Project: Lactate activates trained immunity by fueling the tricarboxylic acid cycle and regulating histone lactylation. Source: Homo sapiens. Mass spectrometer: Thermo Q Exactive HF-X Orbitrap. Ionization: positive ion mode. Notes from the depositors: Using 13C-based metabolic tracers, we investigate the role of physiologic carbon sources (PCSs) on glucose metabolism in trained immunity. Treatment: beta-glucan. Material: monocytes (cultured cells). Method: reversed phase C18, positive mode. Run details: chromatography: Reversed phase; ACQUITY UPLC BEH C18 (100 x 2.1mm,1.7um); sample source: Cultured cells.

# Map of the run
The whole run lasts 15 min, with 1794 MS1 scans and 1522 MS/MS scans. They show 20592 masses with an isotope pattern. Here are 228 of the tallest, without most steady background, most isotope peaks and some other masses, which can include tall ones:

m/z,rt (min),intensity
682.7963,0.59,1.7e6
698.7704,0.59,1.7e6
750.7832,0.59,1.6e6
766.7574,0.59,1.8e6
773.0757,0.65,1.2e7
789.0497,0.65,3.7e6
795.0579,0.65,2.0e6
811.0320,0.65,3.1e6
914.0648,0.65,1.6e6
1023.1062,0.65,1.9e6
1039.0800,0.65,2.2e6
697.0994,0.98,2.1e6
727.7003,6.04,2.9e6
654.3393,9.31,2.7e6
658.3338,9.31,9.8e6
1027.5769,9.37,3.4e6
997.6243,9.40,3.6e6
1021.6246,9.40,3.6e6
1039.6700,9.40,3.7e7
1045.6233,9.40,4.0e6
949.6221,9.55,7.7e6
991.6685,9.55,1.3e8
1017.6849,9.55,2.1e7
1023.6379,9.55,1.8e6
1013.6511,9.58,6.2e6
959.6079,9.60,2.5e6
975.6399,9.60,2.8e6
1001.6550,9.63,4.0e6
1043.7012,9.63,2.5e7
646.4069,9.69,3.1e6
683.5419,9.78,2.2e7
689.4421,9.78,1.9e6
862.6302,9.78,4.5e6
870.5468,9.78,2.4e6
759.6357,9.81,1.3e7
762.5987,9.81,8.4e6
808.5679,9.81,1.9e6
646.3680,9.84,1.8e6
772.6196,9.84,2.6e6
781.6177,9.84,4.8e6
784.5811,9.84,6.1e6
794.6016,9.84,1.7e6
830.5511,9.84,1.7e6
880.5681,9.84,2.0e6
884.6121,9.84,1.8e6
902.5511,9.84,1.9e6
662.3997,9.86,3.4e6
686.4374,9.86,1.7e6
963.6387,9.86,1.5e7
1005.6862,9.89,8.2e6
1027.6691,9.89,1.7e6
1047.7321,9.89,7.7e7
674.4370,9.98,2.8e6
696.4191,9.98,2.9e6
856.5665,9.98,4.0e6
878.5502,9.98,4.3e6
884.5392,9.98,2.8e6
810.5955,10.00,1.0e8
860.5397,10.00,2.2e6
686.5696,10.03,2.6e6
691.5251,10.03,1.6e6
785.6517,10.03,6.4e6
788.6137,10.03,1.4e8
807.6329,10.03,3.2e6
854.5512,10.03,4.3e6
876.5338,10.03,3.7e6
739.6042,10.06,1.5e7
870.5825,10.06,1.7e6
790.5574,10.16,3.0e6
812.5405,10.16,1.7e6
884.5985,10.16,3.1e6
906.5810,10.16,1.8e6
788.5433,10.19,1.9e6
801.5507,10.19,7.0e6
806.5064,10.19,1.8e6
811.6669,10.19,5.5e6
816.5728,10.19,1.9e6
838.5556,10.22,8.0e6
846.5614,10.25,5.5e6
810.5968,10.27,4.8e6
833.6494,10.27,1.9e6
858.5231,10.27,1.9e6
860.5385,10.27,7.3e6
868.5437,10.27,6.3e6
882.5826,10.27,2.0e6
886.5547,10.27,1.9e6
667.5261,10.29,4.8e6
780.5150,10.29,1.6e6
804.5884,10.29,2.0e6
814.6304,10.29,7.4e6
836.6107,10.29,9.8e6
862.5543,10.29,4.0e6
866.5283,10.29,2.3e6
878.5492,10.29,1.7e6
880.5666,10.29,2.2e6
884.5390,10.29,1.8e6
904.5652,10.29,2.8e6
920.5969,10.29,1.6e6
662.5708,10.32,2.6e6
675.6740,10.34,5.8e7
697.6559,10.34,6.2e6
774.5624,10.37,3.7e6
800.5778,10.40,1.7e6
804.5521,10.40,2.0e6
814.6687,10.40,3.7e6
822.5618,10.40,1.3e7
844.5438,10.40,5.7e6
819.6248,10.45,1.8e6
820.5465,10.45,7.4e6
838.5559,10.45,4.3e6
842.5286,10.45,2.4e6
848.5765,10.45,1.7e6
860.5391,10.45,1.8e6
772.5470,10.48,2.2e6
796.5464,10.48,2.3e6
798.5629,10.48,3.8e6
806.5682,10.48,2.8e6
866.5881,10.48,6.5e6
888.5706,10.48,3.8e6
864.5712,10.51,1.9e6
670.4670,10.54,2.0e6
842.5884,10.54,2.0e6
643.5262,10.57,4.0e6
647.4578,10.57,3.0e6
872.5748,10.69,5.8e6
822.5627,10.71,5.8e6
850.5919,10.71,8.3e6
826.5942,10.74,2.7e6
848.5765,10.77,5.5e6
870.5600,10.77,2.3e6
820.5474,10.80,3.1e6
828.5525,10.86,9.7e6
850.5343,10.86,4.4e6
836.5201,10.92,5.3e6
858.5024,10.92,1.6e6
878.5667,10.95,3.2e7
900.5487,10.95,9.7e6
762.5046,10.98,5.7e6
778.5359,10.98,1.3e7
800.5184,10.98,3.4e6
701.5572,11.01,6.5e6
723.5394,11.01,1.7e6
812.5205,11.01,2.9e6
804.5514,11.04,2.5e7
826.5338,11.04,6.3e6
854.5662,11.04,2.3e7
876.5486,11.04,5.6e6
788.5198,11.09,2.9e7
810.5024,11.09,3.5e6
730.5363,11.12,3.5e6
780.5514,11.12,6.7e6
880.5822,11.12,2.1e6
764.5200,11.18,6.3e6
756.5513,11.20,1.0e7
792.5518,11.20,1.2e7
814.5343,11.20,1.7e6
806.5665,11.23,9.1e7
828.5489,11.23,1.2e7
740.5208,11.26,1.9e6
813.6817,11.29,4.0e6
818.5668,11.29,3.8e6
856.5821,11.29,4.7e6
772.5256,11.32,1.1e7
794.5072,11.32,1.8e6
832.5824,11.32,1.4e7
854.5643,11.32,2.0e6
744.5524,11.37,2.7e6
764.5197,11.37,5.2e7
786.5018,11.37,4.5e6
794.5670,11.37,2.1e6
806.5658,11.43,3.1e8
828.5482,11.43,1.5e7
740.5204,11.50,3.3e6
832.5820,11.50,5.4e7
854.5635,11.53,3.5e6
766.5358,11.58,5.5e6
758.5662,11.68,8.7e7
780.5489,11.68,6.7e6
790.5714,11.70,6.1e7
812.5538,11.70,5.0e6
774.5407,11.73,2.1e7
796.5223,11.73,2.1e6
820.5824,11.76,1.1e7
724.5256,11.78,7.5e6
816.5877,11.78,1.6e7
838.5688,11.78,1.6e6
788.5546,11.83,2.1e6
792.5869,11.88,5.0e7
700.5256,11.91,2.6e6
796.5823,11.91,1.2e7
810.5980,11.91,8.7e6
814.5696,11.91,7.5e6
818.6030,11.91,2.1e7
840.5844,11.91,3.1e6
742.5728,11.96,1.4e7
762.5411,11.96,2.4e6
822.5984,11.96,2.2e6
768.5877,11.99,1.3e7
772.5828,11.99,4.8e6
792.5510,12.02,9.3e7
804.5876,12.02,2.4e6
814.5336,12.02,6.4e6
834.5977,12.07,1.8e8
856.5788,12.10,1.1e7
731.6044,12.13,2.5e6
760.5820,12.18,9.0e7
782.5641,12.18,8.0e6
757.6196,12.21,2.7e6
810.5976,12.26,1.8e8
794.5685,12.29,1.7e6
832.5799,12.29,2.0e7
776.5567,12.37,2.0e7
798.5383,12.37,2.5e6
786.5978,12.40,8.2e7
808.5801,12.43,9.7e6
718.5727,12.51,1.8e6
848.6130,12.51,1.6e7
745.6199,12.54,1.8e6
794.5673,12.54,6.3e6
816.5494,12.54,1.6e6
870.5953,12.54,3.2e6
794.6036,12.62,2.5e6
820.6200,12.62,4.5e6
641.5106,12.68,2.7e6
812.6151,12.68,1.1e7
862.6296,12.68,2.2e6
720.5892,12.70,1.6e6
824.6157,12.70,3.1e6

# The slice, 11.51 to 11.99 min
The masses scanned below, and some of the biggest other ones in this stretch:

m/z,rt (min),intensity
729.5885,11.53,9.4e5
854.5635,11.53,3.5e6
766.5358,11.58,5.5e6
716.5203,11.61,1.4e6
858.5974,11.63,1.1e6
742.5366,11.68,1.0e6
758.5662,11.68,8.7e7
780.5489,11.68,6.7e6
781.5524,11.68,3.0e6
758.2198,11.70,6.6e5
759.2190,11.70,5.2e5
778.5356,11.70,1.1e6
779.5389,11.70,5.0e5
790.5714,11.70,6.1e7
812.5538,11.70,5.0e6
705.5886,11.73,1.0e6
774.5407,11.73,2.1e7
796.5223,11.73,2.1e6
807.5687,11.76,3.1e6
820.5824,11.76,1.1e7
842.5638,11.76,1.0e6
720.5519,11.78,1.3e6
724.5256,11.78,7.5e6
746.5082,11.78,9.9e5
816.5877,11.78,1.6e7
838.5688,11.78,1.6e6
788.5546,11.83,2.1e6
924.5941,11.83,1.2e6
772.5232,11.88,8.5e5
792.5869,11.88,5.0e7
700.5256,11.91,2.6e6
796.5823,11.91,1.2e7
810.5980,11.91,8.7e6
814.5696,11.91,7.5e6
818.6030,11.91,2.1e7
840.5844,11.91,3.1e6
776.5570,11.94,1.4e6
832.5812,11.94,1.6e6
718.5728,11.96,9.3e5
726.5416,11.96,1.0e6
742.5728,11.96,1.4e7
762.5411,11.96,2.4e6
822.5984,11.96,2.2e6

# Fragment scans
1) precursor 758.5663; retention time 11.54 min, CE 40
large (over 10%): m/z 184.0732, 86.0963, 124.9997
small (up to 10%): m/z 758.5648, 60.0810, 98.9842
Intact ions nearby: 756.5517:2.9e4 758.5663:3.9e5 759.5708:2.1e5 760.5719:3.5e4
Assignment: Lipid: PC 34:2 (C42H80NO8P, [M+H]+).
Annotated peaks:
  86.0963: C5H12N+
  758.5648: precursor

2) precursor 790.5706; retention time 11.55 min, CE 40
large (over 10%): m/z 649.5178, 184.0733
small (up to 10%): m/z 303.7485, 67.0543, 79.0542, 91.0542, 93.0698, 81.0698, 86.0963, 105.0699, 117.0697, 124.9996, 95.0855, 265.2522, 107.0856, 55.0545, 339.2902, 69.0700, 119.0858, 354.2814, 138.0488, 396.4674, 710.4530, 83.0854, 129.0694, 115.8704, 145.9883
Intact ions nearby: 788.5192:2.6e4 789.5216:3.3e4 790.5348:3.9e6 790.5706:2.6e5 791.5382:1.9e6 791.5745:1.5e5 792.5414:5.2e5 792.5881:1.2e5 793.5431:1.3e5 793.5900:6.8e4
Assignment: Likely the lipid PC O-38:7 (C46H80NO7P, [M+H]+). A better scan would help confirm this. The spectrum may be mixed.
Annotated peaks:
  67.0543: C5H7+
  79.0542: C6H7+
  81.0698: C6H9+
  86.0963: C5H12N+
  91.0542: C7H7+
  93.0698: C7H9+
  95.0855: C7H11+
  105.0699: C8H9+
  117.0697: C9H9+

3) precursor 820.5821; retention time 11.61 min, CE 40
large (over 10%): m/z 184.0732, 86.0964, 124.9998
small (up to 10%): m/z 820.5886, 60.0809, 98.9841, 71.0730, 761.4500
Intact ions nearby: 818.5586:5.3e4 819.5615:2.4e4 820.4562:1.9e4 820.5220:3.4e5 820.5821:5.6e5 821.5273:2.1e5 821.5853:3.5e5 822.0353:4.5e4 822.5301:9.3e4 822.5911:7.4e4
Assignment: Ion formula C47H83NO8P+; adduct and structure open. Likely class: Glycerophospholipids.
Annotated peaks:
  86.0964: C5H12N+
  820.5886: precursor

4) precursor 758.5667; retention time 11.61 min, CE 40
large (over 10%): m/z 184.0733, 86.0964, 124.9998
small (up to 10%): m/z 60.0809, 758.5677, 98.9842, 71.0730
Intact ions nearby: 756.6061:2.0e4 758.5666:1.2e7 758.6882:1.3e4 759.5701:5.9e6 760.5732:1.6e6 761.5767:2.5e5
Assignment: Fragments are those of a phosphatidylcholine. Mass fits PC 34:2, C42H80NO8P, as [M+H]+. Sum composition; the individual chains are not resolved.
Annotated peaks:
  60.0809: C3H10N+
  86.0964: C5H12N+
  758.5677: precursor

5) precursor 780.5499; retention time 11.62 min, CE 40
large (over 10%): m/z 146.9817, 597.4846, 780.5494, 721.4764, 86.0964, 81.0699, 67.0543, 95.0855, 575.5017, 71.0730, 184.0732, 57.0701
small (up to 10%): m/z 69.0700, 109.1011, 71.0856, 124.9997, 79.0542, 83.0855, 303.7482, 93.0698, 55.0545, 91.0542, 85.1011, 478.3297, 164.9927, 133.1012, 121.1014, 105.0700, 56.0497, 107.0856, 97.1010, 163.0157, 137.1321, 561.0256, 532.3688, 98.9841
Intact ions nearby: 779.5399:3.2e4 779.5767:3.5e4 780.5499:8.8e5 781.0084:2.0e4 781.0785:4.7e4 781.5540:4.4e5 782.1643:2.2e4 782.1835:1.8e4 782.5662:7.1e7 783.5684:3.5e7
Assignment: Elutes with scan 1, and the two masses fit one molecule, C42H80NO8P, as [M+H]+ there and [M+Na]+ here. That would make the ion C42H80NNaO8P+.
Annotated peaks:
  55.0545: C4H7+
  57.0701: C4H9+
  67.0543: C5H7+
  69.0700: C5H9+
  71.0856: C5H11+
  79.0542: C6H7+
  81.0699: C6H9+
  83.0855: C6H11+
  86.0964: C5H12N+
  91.0542: C7H7+
  93.0698: C7H9+
  95.0855: C7H11+
  109.1011: C8H13+
  146.9817: C2H5NaO4P+
  721.4764: C39H71NaO8P+ (C3H9N lost)
  780.5494: precursor

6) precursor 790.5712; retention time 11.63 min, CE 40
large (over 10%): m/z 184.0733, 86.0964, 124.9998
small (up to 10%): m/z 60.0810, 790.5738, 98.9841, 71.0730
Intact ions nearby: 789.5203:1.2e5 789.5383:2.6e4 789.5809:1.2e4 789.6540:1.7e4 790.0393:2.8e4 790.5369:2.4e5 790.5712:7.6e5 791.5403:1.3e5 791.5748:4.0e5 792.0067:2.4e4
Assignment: Lipid: PC O-38:7 (C46H80NO7P, [M+H]+). Sum composition; the individual chains are not resolved.
Annotated peaks:
  86.0964: C5H12N+
  790.5738: precursor

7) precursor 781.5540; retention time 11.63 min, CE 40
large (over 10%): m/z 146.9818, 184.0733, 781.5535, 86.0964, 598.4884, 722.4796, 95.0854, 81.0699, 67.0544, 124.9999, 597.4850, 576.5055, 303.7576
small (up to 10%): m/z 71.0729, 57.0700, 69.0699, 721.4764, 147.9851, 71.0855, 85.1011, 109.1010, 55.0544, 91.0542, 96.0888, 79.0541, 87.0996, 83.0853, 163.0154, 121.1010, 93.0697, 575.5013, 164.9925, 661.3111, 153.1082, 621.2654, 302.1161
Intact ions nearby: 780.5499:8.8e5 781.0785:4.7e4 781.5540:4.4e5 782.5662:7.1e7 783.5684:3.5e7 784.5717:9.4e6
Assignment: Likely the lipid PC 34:2 (C42H80NO8P, [M+Na]+). The selected precursor is its M+1 isotope peak.

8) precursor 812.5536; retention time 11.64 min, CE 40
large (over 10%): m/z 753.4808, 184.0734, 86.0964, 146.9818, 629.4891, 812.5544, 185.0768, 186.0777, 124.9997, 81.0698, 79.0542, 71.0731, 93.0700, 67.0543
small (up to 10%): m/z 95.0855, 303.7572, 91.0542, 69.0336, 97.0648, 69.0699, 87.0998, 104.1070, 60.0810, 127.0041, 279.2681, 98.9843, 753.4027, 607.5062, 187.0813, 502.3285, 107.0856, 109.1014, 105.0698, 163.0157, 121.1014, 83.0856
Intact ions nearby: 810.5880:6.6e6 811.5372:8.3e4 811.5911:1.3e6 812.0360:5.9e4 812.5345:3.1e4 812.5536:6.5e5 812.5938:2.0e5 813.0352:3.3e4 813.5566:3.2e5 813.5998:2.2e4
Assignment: Comes out with scan 2, and the two masses fit one molecule, C46H80NO7P, as [M+H]+ there and [M+Na]+ here. Likely the lipid PC O-38:7 (C46H80NO7P, [M+Na]+).
Annotated peaks:
  60.0810: C3H10N+
  67.0543: C5H7+
  69.0336: C4H5O+
  69.0699: C5H9+
  79.0542: C6H7+
  81.0698: C6H9+
  86.0964: C5H12N+
  91.0542: C7H7+
  93.0700: C7H9+
  95.0855: C7H11+
  97.0648: C6H9O+
  104.1070: C5H14NO+
  146.9818: C2H5NaO4P+
  279.2681: C19H35O+
  753.4808: C43H71NaO7P+ (C3H9N lost)
  812.5544: precursor

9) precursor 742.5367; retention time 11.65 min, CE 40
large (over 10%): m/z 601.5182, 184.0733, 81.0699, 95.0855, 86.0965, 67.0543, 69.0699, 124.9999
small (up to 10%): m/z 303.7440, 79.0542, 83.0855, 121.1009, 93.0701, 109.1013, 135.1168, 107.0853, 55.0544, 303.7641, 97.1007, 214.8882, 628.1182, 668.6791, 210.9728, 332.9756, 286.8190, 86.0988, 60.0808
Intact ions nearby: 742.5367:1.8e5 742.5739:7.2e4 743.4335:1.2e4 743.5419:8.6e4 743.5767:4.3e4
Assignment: Ion formula C41H77NO8P+; adduct and structure open. Likely class: Glycerophospholipids.
Annotated peaks:
  55.0544: C4H7+
  67.0543: C5H7+
  69.0699: C5H9+
  79.0542: C6H7+
  81.0699: C6H9+
  83.0855: C6H11+
  86.0965: C5H12N+
  93.0701: C7H9+
  95.0855: C7H11+
  107.0853: C8H11+
  109.1013: C8H13+
  121.1009: C9H13+
  135.1168: C10H15+
  601.5182: C39H69O4+

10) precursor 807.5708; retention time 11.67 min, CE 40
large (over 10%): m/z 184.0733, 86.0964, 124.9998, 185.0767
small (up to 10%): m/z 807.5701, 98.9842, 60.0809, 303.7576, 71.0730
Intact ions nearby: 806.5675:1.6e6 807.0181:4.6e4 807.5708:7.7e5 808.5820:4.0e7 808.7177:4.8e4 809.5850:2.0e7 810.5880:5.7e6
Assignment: Lipid PC 38:6 (C46H80NO8P, [M+H]+); chains and positions are not fixed. The selected precursor is its M+1 isotope peak.

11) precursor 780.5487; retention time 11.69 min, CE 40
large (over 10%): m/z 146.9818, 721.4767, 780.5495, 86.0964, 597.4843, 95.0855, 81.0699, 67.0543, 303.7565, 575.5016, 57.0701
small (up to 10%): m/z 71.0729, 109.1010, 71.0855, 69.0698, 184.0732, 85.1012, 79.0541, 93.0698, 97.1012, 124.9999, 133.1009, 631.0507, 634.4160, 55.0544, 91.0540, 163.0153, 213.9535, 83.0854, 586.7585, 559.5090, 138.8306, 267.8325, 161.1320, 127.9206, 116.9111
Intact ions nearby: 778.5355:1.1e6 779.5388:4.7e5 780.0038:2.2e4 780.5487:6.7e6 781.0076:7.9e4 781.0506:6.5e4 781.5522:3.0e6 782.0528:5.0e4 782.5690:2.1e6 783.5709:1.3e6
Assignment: Elutes with scan 1, and together they fit one molecule, C42H80NO8P, as [M+H]+ there and [M+Na]+ here. So this ion is probably C42H80NNaO8P+.
Annotated peaks:
  57.0701: C4H9+
  67.0543: C5H7+
  69.0698: C5H9+
  71.0855: C5H11+
  79.0541: C6H7+
  81.0699: C6H9+
  85.1012: C6H13+
  86.0964: C5H12N+
  93.0698: C7H9+
  95.0855: C7H11+
  97.1012: C7H13+
  109.1010: C8H13+
  146.9818: C2H5NaO4P+
  721.4767: C39H71NaO8P+ (C3H9N lost)
  780.5495: precursor

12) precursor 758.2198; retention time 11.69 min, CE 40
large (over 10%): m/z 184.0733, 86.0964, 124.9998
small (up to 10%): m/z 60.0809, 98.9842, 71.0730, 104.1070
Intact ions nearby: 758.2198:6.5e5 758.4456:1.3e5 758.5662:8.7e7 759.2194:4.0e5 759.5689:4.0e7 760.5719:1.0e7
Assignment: Low-mass fragments fit 86.0964 C5H12N+, 60.0809 C3H10N+. The spectrum may be mixed.

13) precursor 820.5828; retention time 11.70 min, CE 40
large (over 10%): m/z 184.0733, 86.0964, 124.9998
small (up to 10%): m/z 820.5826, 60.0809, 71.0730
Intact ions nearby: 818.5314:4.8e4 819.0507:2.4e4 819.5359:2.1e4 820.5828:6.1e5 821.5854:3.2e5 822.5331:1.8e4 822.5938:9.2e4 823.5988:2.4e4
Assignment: Ion formula C47H83NO8P+; adduct and structure open. Likely class: Glycerophospholipids.
Annotated peaks:
  86.0964: C5H12N+
  820.5826: precursor

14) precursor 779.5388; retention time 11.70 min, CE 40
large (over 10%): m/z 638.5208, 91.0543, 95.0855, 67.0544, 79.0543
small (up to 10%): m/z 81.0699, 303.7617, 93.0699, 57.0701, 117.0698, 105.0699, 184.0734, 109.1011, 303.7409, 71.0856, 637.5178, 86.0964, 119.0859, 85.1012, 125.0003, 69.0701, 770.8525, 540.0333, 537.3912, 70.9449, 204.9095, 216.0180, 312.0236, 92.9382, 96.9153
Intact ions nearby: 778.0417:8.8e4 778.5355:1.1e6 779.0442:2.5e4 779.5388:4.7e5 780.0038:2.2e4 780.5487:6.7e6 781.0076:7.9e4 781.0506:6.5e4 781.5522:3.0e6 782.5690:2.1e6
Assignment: Ion formula C44H77NO8P+; adduct and structure open. Likely class: Glycerophospholipids. The selected precursor is its M+1 isotope peak.

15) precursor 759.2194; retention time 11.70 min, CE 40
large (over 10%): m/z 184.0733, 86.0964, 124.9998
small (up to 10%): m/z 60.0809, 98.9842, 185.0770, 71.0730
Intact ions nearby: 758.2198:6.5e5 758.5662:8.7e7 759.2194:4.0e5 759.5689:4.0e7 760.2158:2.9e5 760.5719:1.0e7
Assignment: Low-mass fragments fit 86.0964 C5H12N+, 60.0809 C3H10N+. The spectrum may be mixed.

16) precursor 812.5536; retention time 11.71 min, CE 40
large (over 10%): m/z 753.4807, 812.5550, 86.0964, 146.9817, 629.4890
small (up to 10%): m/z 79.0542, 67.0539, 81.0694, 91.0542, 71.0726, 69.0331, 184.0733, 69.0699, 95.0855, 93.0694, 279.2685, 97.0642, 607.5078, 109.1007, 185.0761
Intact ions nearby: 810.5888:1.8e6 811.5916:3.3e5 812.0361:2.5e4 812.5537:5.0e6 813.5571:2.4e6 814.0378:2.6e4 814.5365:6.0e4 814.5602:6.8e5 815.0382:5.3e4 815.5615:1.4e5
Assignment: Elutes with scan 2, and the two masses fit one molecule, C46H80NO7P, as [M+H]+ there and [M+Na]+ here. Likely the lipid PC O-38:7 (C46H80NO7P, [M+Na]+).
Annotated peaks:
  67.0539: C5H7+
  69.0331: C4H5O+
  69.0699: C5H9+
  79.0542: C6H7+
  81.0694: C6H9+
  86.0964: C5H12N+
  91.0542: C7H7+
  95.0855: C7H11+
  146.9817: C2H5NaO4P+
  753.4807: C43H71NaO7P+ (C3H9N lost)
  812.5550: precursor

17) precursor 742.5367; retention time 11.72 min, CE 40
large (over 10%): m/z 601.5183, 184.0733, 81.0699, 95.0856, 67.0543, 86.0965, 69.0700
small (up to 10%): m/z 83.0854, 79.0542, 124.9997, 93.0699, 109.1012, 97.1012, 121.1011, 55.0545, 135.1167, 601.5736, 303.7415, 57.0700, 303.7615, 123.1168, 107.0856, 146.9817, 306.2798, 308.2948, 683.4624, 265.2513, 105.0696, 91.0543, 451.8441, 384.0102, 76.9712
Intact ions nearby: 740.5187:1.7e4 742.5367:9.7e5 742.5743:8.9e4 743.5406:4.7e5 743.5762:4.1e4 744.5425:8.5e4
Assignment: Ion formula probably C39H78NNaO8P+. Likely class: Glycerophospholipids. Another ion of the same compound would help confirm this.
Annotated peaks:
  55.0545: C4H7+
  67.0543: C5H7+
  69.0700: C5H9+
  79.0542: C6H7+
  81.0699: C6H9+
  83.0854: C6H11+
  86.0965: C5H12N+
  93.0699: C7H9+
  95.0856: C7H11+
  97.1012: C7H13+
  109.1012: C8H13+
  121.1011: C9H13+
  135.1167: C10H15+
  601.5183: C37H70NaO4+
  601.5736: C37H77O5+

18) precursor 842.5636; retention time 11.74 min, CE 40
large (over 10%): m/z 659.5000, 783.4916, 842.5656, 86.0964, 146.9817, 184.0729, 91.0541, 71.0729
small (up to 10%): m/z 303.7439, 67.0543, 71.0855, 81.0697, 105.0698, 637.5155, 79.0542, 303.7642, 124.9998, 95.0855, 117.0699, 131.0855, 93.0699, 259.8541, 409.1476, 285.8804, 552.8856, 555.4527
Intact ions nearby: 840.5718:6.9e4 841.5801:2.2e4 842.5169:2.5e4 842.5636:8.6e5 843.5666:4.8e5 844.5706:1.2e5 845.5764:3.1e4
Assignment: Ion formula probably C47H82NNaO8P+.
Annotated peaks:
  67.0543: C5H7+
  71.0855: C5H11+
  79.0542: C6H7+
  81.0697: C6H9+
  86.0964: C5H12N+
  91.0541: C7H7+
  95.0855: C7H11+
  105.0698: C8H9+
  117.0699: C9H9+
  131.0855: C10H11+
  146.9817: C2H5NaO4P+
  783.4916: C44H73NaO8P+ (C3H9N lost)
  842.5656: precursor

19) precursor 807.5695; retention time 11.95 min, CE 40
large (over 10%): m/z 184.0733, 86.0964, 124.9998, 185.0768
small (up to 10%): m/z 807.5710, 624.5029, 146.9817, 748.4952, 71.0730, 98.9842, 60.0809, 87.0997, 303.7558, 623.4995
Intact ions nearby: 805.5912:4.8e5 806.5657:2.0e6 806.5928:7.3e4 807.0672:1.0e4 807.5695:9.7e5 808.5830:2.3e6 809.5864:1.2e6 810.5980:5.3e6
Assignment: Likely the lipid PC 38:6 (C46H80NO8P, [M+H]+). The selected precursor is its M+1 isotope peak.

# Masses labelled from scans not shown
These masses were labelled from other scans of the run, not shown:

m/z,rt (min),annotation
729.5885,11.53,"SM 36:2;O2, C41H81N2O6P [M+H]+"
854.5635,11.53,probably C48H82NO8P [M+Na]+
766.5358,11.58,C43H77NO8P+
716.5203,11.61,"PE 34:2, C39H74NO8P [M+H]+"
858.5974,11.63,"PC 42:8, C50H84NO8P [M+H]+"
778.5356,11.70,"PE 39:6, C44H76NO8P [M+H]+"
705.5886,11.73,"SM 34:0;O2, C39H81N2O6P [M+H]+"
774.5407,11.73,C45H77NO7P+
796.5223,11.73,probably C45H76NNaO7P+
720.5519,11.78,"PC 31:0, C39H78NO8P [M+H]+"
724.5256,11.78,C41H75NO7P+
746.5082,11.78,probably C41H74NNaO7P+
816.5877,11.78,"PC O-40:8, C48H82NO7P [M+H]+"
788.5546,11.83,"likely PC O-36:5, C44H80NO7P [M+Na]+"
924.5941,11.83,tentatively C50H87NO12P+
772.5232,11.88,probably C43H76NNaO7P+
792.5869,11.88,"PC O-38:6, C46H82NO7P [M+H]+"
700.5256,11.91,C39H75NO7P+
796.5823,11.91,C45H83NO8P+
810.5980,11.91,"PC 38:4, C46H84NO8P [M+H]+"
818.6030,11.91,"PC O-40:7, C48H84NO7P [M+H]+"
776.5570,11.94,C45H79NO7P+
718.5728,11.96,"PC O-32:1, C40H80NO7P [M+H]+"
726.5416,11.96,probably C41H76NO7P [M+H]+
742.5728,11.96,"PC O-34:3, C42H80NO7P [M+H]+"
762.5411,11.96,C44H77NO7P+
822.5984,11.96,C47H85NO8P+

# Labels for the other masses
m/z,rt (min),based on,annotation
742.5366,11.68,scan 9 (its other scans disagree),C41H77NO8P+
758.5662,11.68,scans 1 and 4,"PC 34:2, C42H80NO8P [M+H]+"
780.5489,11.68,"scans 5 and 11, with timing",probably [M+Na]+ of the molecule that gives 758.5662 (PC 34:2)
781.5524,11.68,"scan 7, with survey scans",probably an isotope peak of 780.5489
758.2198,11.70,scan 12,not assigned
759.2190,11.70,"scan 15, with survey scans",probably an isotope peak of 758.2198
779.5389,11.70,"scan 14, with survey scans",probably an isotope peak of 778.5356
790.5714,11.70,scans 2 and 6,"likely PC O-38:7, C46H80NO7P [M+H]+ (the spectrum may be mixed)"
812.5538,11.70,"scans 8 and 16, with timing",probably [M+Na]+ of the molecule that gives 790.5714 (likely PC O-38:7)
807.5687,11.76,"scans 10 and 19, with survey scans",probably an isotope peak of 806.5651
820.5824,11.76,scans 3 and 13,C47H83NO8P+
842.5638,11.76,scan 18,tentatively C47H82NNaO8P+
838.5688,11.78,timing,probably [M+Na]+ of the molecule that gives 816.5877 (PC O-40:8)
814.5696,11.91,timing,probably [M+Na]+ of the molecule that gives 792.5869 (PC O-38:6)
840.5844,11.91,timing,probably [M+Na]+ of the molecule that gives 818.6030 (PC O-40:7)
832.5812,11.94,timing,probably [M+Na]+ of the molecule that gives 810.5980 (PC 38:4)

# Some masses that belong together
- At 11.68 min, 2 masses probably come from one molecule, PC 34:2 (C42H80NO8P): 758.5662 [M+H]+ and 780.5489 [M+Na]+.
- At 11.70 min, 2 masses probably come from one molecule, likely PC O-38:7 (C46H80NO7P): 790.5714 [M+H]+ and 812.5538 [M+Na]+.
- At 11.78 min, 2 masses probably come from one molecule, PC O-40:8 (C48H82NO7P): 816.5877 [M+H]+ and 838.5688 [M+Na]+.
- At 11.88 min, 2 masses probably come from one molecule, PC O-38:6 (C46H82NO7P): 792.5869 [M+H]+ and 814.5696 [M+Na]+.
- At 11.91 min, 2 masses probably come from one molecule, PC O-40:7 (C48H84NO7P): 818.6030 [M+H]+ and 840.5844 [M+Na]+.
- At 11.91 min, 2 masses probably come from one molecule, PC 38:4 (C46H84NO8P): 810.5980 [M+H]+ and 832.5812 [M+Na]+.